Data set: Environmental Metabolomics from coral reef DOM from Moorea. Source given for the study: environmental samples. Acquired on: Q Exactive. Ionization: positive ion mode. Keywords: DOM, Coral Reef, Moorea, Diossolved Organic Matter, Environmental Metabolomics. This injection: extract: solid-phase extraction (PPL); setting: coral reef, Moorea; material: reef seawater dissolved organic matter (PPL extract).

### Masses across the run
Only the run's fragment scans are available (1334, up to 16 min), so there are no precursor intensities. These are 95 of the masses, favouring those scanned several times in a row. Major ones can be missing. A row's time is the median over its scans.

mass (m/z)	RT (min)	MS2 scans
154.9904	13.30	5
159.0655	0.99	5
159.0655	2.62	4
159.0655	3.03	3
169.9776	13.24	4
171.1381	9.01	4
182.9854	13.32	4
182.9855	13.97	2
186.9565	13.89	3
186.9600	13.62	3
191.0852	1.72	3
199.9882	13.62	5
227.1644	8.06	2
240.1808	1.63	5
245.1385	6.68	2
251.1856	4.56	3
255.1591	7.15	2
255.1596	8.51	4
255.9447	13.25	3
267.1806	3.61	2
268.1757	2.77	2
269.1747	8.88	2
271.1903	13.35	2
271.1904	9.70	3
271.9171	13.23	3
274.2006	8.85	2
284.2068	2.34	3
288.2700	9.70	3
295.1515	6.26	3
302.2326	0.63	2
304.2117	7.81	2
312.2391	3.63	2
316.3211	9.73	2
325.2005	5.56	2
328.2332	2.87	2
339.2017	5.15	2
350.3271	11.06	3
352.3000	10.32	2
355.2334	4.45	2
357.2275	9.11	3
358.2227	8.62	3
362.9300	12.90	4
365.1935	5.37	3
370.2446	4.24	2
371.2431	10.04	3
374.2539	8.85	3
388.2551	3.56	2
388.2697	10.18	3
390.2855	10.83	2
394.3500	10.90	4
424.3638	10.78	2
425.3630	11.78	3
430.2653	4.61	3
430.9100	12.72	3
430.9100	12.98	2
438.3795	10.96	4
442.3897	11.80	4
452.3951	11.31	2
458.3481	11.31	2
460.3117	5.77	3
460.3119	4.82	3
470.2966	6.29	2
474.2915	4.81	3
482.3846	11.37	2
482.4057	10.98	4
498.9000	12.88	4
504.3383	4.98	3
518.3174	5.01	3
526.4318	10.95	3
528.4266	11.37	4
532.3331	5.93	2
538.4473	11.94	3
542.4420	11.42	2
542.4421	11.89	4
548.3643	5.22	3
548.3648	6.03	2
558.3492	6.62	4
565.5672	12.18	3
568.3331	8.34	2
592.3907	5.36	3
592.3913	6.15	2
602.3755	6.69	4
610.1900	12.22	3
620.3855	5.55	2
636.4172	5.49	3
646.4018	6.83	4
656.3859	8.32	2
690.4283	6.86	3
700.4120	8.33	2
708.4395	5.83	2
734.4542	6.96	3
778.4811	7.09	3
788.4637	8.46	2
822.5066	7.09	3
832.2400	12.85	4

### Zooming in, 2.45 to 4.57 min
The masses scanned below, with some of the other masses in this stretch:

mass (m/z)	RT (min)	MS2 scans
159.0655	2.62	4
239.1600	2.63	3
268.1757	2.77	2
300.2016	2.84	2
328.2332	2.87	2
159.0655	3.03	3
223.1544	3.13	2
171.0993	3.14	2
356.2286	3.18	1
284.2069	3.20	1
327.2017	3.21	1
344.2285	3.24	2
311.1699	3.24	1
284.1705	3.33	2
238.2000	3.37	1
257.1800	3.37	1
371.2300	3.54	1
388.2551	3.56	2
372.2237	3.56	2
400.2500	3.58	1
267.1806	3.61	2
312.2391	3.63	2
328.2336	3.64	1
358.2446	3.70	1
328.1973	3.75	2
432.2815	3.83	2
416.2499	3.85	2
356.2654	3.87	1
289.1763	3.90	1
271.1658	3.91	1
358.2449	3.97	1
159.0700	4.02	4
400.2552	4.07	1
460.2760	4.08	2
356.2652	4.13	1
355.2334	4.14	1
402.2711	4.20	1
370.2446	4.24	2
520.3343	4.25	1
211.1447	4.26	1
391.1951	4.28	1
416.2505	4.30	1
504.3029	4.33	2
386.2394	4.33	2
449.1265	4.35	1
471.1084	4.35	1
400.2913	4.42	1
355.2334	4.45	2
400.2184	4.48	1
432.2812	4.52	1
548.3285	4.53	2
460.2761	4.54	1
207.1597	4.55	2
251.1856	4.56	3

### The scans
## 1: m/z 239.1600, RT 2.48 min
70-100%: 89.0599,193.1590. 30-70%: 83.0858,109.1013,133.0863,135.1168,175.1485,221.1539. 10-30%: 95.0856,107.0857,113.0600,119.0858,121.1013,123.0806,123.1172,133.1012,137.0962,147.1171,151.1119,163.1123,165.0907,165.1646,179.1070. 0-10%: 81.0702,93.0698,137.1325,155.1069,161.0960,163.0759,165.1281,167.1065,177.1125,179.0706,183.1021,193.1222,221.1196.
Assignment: By mass alone: 165.1646 C12H21+, 133.0863 C6H13O3+, 123.1172 C9H15+, 89.0599 C4H9O2+.

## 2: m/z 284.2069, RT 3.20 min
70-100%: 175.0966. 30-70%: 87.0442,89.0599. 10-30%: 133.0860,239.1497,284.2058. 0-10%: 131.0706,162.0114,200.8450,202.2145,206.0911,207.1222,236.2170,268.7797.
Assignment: Best ion formula, uncertain: C12H30NO6+. Another ion of the same compound would help confirm this. Estimated probability 0.62.
Peak formulas, by exact mass:
- 87.0442 C4H7O2+
- 89.0599 C4H9O2+
- 131.0706 C6H11O3+
- 133.0860 C6H13O3+
- 207.1222 C9H19O5+
- 239.1497 C10H23O6+ (C2H7N lost)
- 284.2058 precursor

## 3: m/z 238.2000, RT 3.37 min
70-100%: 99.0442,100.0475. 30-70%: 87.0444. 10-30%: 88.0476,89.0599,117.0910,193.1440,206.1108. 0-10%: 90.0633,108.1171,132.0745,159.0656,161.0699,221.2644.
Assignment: Unassigned.

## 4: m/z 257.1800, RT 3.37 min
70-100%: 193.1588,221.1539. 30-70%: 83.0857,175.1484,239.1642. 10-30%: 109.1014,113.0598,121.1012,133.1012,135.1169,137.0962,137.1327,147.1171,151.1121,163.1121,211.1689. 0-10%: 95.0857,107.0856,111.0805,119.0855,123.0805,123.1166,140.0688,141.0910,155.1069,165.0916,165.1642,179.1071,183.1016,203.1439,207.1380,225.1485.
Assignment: By mass alone: 165.1642 C12H21+, 137.1327 C10H17+, 109.1014 C8H13+, 95.0857 C7H11+, 83.0857 C6H11+.

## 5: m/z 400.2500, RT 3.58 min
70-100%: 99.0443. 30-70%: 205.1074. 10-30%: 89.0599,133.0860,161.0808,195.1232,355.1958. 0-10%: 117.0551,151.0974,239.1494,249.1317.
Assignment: By mass alone: 133.0860 C6H13O3+, 99.0443 C5H7O2+, 89.0599 C4H9O2+.

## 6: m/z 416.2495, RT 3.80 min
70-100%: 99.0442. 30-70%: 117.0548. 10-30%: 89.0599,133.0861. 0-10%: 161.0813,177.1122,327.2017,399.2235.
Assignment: Ion C17H38NO10+, likely [M+NH4]+ of C17H34O10; structure open. Estimated probability 0.90.
Structure candidates for C17H34O10 [M+NH4]+, most likely first:
- O=C(O)CCOCCOCCOCCOCCOCCOCCOCCO: 26%
- O=C(CCOCCOCCOCCOCCOCCOCCO)OCCO (in silico): 5%
- O=C(CCOCCOCCOCCOCCO)OCCOCCOCCO (in silico): 3%
- none of these: 66%
Peak formulas, by exact mass:
- 89.0599 C4H9O2+
- 99.0442 C5H7O2+
- 117.0548 C5H9O3+
- 133.0861 C6H13O3+
- 161.0813 C7H13O4+
- 327.2017 C14H31O8+ (C3H7NO2 lost)
- 399.2235 C17H35O10+ (NH3 lost)

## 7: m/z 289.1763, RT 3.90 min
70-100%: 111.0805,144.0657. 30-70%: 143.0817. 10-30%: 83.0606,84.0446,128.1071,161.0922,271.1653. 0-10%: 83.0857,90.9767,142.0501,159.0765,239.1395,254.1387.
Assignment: Ion C13H25N2O5+, likely [M+H]+ of C13H24N2O5; structure open. Estimated probability 0.93. Likely class: Carboxylic acids and derivatives.
Peak formulas, by exact mass:
- 83.0606 C4H7N2+
- 83.0857 C6H11+
- 84.0446 C4H6NO+
- 111.0805 C7H11O+ (C6H14N2O4 lost)
- 128.1071 C7H14NO+ (C6H11NO4 lost)
- 142.0501 C6H8NO3+ (C7H17NO2 lost)
- 143.0817 C6H11N2O2+ (C7H14O3 lost)
- 144.0657 C6H10NO3+ (C7H15NO2 lost)
- 159.0765 C6H11N2O3+ (C7H14O2 lost)
- 161.0922 C6H13N2O3+ (C7H12O2 lost)
- 239.1395 C12H19N2O3+
- 254.1387 C13H20NO4+ (H2O + NH3 lost)
- 271.1653 C13H23N2O4+ (H2O lost)

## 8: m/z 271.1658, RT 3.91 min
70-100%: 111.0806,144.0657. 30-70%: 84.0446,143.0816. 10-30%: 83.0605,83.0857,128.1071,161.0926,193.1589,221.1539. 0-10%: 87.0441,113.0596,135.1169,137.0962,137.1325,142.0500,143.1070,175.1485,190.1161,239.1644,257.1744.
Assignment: Comes out with scan 7, and the two masses fit one molecule, C13H24N2O5, as [M+H]+ there and [M+H-H2O]+ here. That would make the ion C13H23N2O4+.
Peak formulas, by exact mass:
- 83.0605 C4H7N2+ (C9H16O4 lost)
- 83.0857 C6H11+ (C7H12N2O4 lost)
- 84.0446 C4H6NO+ (C9H17NO3 lost)
- 111.0806 C7H11O+ (C6H12N2O3 lost)
- 113.0596 C6H9O2+ (C7H14N2O2 lost)
- 128.1071 C7H14NO+ (C6H9NO3 lost)
- 135.1169 C10H15+ (C3H8N2O4 lost)
- 137.1325 C10H17+ (C3H6N2O4 lost)
- 142.0500 C6H8NO3+ (C7H15NO lost)
- 143.0816 C6H11N2O2+ (C7H12O2 lost)
- 143.1070 C8H15O2+ (C5H8N2O2 lost)
- 144.0657 C6H10NO3+ (C7H13NO lost)
- 161.0926 C6H13N2O3+ (C7H10O lost)

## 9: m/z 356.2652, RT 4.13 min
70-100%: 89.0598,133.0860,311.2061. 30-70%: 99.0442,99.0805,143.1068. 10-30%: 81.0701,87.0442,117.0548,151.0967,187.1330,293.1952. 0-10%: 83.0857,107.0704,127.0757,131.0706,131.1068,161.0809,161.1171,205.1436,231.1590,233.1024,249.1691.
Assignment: Ion C16H38NO7+, likely [M+NH4]+ of C16H34O7; structure open. Estimated probability 0.81. Likely class: Organooxygen compounds.
Peak formulas, by exact mass:
- 81.0701 C6H9+
- 83.0857 C6H11+
- 87.0442 C4H7O2+
- 89.0598 C4H9O2+
- 99.0442 C5H7O2+
- 99.0805 C6H11O+
- 107.0704 C4H11O3+
- 117.0548 C5H9O3+
- 133.0860 C6H13O3+
- 143.1068 C8H15O2+
- 151.0967 C6H15O4+
- 161.0809 C7H13O4+
- 161.1171 C8H17O3+
- 187.1330 C10H19O3+
- 293.1952 C14H29O6+
- 311.2061 C14H31O7+ (C2H7N lost)

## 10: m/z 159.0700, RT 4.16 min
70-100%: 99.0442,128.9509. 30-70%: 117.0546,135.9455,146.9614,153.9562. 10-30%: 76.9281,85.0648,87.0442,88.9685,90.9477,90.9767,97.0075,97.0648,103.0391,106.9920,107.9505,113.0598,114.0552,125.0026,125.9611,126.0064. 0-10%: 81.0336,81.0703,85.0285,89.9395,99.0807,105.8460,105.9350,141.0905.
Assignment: Likely inorganic or metal-containing ion. This scan alone may not settle the call. Estimated probability 0.78.

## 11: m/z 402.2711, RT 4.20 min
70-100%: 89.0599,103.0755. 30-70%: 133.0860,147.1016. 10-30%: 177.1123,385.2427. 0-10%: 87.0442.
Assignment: [M+NH4]+ of C17H36O9, probably COCCOCCOCCOCCOCCOCCOCCOCCO. Estimated probability 0.77. Likely class: Organooxygen compounds.
Structure candidates for C17H36O9 [M+NH4]+, most likely first:
- COCCOCCOCCOCCOCCOCCOCCOCCO: 77%
- none of these: 23%
Peak formulas, by exact mass:
- 87.0442 C4H7O2+
- 89.0599 C4H9O2+
- 103.0755 C5H11O2+
- 133.0860 C6H13O3+
- 147.1016 C7H15O3+
- 177.1123 C8H17O4+
- 385.2427 C17H37O9+ (NH3 lost)

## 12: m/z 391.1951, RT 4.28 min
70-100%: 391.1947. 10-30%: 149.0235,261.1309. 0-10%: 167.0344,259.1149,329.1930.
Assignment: Ranked ion formulas (unconfirmed): C22H31O4S+ 0.10.

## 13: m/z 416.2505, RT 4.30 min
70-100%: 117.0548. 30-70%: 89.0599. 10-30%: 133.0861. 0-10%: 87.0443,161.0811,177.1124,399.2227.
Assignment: [M+NH4]+ of C17H34O10; a weak lead is COC(=O)COCCOCCOCCOCCOCCOCCOCCO or something close to it. Estimated probability 0.52. Likely class: Carboxylic acids and derivatives.
Structure candidates for C17H34O10 [M+NH4]+, most likely first:
- COC(=O)COCCOCCOCCOCCOCCOCCOCCO: 38%
- none of these: 62%
Peak formulas, by exact mass:
- 89.0599 C4H9O2+
- 117.0548 C5H9O3+
- 133.0861 C6H13O3+
- 161.0811 C7H13O4+
- 177.1124 C8H17O4+
- 399.2227 C17H35O10+ (NH3 lost)

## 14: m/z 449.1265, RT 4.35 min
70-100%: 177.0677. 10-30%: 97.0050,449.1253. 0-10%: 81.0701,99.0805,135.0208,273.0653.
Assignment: Tentatively CCC1(COP(C)(=O)OCC2(CC)COP(C)(=O)OC2)COP(C)(=O)OC1 (C15H31O9P3, [M+H]+). Estimated probability 0.68. Likely class: Organic phosphonic acids and derivatives.
Structure candidates for C15H31O9P3 [M+H]+, most likely first:
- CCC1(COP(C)(=O)OCC2(CC)COP(C)(=O)OC2)COP(C)(=O)OC1: 68%
- none of these: 32%
Peak formulas, by exact mass:
- 81.0701 C6H9+
- 97.0050 CH6O3P+
- 99.0805 C6H11O+
- 177.0677 C7H14O3P+
- 273.0653 C8H19O6P2+ (C7H13O3P lost)
- 449.1253 precursor

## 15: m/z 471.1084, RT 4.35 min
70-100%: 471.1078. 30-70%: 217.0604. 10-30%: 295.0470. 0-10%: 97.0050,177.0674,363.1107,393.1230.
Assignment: Appears at about the same time as scan 14, and the two masses fit one molecule, C15H31O9P3, as [M+H]+ there and [M+Na]+ here. Tentatively CCC1(COP(C)(=O)OCC2(CC)COP(C)(=O)OC2)COP(C)(=O)OC1 (C15H31O9P3, [M+Na]+). Estimated probability 0.62. Likely class: Organic phosphonic acids and derivatives. Another ion of the same compound would help confirm this.
Peak formulas, by exact mass:
- 217.0604 C7H15NaO4P+
- 295.0470 C8H18NaO6P2+ (C7H13O3P lost)
- 471.1078 precursor

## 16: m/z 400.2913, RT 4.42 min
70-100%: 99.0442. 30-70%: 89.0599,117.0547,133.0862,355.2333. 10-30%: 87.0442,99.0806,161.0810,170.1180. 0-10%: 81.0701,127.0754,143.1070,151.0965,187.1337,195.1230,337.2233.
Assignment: Ion C18H42NO8+, likely [M+NH4]+ of C18H38O8; structure open. Estimated probability 0.90. Likely class: Organooxygen compounds.
Peak formulas, by exact mass:
- 81.0701 C6H9+
- 87.0442 C4H7O2+
- 89.0599 C4H9O2+
- 99.0442 C5H7O2+
- 99.0806 C6H11O+
- 117.0547 C5H9O3+
- 127.0754 C7H11O2+
- 133.0862 C6H13O3+
- 143.1070 C8H15O2+
- 161.0810 C7H13O4+
- 170.1180 C9H16NO2+
- 187.1337 C10H19O3+
- 195.1230 C8H19O5+
- 337.2233 C16H33O7+
- 355.2333 C16H35O8+ (C2H7N lost)

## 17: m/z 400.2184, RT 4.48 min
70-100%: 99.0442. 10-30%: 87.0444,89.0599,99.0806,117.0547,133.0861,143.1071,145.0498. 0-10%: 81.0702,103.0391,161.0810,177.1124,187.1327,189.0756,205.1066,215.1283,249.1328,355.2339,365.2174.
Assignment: Ion C16H34NO10+, likely [M+NH4]+ of C16H30O10; structure open. Estimated probability 0.89.
Structure candidates for C16H30O10 [M+NH4]+, most likely first:
- O=C(O)CCOCCOCCOCCOCCOCCOCCC(=O)O: 14%
- none of these: 86%
Peak formulas, by exact mass:
- 81.0702 C6H9+
- 87.0444 C4H7O2+
- 89.0599 C4H9O2+
- 99.0442 C5H7O2+
- 99.0806 C6H11O+
- 103.0391 C4H7O3+
- 117.0547 C5H9O3+
- 133.0861 C6H13O3+
- 143.1071 C8H15O2+
- 145.0498 C6H9O4+
- 161.0810 C7H13O4+
- 187.1327 C10H19O3+
- 189.0756 C8H13O5+
- 205.1066 C9H17O5+ (C7H17NO5 lost)
- 215.1283 C11H19O4+
- 249.1328 C11H21O6+ (C5H13NO4 lost)

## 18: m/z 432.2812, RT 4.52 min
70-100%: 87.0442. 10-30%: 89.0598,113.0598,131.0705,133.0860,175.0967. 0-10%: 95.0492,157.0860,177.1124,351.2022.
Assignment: [M+NH4]+ of C18H38O10, probably Nonaethylene glycol, OCCOCCOCCOCCOCCOCCOCCOCCOCCO. Estimated probability 0.79. Likely class: Organooxygen compounds.
Structure candidates for C18H38O10 [M+NH4]+, most likely first:
- Nonaethylene glycol, OCCOCCOCCOCCOCCOCCOCCOCCOCCO: 79%
- none of these: 21%
Peak formulas, by exact mass:
- 87.0442 C4H7O2+
- 89.0598 C4H9O2+
- 113.0598 C6H9O2+
- 131.0705 C6H11O3+
- 133.0860 C6H13O3+
- 175.0967 C8H15O4+
- 351.2022 C16H31O8+

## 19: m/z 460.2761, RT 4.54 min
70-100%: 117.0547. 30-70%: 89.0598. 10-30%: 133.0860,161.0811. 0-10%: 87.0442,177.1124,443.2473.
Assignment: [M+NH4]+ of C19H38O11, probably COC(=O)COCCOCCOCCOCCOCCOCCOCCOCCO. Estimated probability 0.74. Likely class: Carboxylic acids and derivatives.
Structure candidates for C19H38O11 [M+NH4]+, most likely first:
- COC(=O)COCCOCCOCCOCCOCCOCCOCCOCCO: 74%
- O=C(O)CCOCCOCCOCCOCCOCCOCCOCCOCCO: 5%
- none of these: 21%
Peak formulas, by exact mass:
- 89.0598 C4H9O2+
- 117.0547 C5H9O3+
- 133.0860 C6H13O3+
- 161.0811 C7H13O4+
- 177.1124 C8H17O4+
- 443.2473 C19H39O11+ (NH3 lost)

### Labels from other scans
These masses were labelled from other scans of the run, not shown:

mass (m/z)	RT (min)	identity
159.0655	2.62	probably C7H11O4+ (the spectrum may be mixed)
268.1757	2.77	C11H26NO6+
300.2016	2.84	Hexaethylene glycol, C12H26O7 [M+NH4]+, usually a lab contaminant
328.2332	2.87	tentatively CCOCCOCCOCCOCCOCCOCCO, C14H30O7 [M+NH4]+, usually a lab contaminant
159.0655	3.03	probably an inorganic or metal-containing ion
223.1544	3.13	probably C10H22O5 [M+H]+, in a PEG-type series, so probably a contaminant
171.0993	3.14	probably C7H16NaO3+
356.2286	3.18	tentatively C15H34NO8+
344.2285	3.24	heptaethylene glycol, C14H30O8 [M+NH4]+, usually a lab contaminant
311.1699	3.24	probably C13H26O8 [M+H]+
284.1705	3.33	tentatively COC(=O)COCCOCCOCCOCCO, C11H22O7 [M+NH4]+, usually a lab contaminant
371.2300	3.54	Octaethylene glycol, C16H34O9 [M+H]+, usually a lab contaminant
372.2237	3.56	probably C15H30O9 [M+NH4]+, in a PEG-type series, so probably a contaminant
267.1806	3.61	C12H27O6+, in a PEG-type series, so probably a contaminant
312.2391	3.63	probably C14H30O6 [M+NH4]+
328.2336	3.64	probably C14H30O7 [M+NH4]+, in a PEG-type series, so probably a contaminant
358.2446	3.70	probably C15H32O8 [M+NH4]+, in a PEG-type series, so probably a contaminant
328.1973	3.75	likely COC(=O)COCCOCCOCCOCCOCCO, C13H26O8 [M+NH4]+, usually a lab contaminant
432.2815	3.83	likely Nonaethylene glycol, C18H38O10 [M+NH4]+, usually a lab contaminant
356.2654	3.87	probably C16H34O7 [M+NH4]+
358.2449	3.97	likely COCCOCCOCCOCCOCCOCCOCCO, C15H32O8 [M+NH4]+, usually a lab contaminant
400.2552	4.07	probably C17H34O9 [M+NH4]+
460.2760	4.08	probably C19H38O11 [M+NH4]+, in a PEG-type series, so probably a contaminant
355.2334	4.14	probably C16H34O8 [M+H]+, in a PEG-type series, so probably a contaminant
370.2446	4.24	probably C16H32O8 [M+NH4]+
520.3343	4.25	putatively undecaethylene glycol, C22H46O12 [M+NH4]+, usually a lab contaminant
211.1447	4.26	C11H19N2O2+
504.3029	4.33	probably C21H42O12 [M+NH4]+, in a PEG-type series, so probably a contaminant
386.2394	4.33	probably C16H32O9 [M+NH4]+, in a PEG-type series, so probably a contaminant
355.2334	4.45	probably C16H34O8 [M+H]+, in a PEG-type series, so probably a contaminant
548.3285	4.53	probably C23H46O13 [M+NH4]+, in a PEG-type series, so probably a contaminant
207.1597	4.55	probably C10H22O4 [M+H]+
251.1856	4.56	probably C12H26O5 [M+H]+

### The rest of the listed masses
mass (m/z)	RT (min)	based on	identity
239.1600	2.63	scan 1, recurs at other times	unlabelled (perhaps background, or a peak's tail)
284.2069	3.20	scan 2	tentatively C12H30NO6+, in a PEG-type series, so probably a contaminant
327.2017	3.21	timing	probably [M+H]+ of the molecule that gives 344.2285 (heptaethylene glycol), usually a lab contaminant
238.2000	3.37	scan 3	unlabelled
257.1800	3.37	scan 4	unlabelled
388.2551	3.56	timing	probably [M+NH4]+ of the molecule that gives 371.2300 (Octaethylene glycol), usually a lab contaminant
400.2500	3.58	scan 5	unlabelled
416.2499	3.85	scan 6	probably C17H34O10 [M+NH4]+, in a PEG-type series, so probably a contaminant
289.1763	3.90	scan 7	probably C13H24N2O5 [M+H]+
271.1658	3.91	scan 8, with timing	probably [M+H-H2O]+ of the molecule that gives 289.1763 (C13H24N2O5)
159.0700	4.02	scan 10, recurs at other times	probably an inorganic or metal-containing ion (perhaps background, or a peak's tail)
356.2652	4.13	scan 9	probably C16H34O7 [M+NH4]+
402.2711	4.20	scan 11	likely COCCOCCOCCOCCOCCOCCOCCOCCO, C17H36O9 [M+NH4]+, usually a lab contaminant
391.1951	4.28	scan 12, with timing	probably [M+Na]+ of the molecule that gives 386.2394 (C16H32O9), in a PEG-type series, so probably a contaminant
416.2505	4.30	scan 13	tentatively COC(=O)COCCOCCOCCOCCOCCOCCOCCO or an isomer, C17H34O10 [M+NH4]+, usually a lab contaminant
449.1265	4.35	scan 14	tentatively CCC1(COP(C)(=O)OCC2(CC)COP(C)(=O)OC2)COP(C)(=O)OC1, C15H31O9P3 [M+H]+, usually a lab contaminant
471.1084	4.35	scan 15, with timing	probably [M+Na]+ of the molecule that gives 449.1265 (C15H31O9P3), usually a lab contaminant
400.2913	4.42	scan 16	probably C18H38O8 [M+NH4]+
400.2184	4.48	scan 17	probably C16H30O10 [M+NH4]+
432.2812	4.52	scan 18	likely Nonaethylene glycol, C18H38O10 [M+NH4]+, usually a lab contaminant
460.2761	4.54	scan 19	likely COC(=O)COCCOCCOCCOCCOCCOCCOCCOCCO, C19H38O11 [M+NH4]+, usually a lab contaminant

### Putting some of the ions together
- At 3.24 min, 2 masses probably come from one molecule, heptaethylene glycol (C14H30O8), usually a lab contaminant: 344.2285 [M+NH4]+ and 327.2017 [M+H]+.
- At 3.54 min, 2 masses probably come from one molecule, Octaethylene glycol (C16H34O9), usually a lab contaminant: 371.2300 [M+H]+ and 388.2551 [M+NH4]+.
- At 3.90 min, 2 masses probably come from one molecule, C13H24N2O5: 289.1763 [M+H]+ and 271.1658 [M+H-H2O]+.
- At 4.33 min, 2 masses probably come from one molecule, C16H32O9, in a PEG-type series, so probably a contaminant: 386.2394 [M+NH4]+ and 391.1951 [M+Na]+.
- At 4.35 min, 2 masses probably come from one molecule, tentatively CCC1(COP(C)(=O)OCC2(CC)COP(C)(=O)OC2)COP(C)(=O)OC1 (C15H31O9P3), usually a lab contaminant: 449.1265 [M+H]+ and 471.1084 [M+Na]+.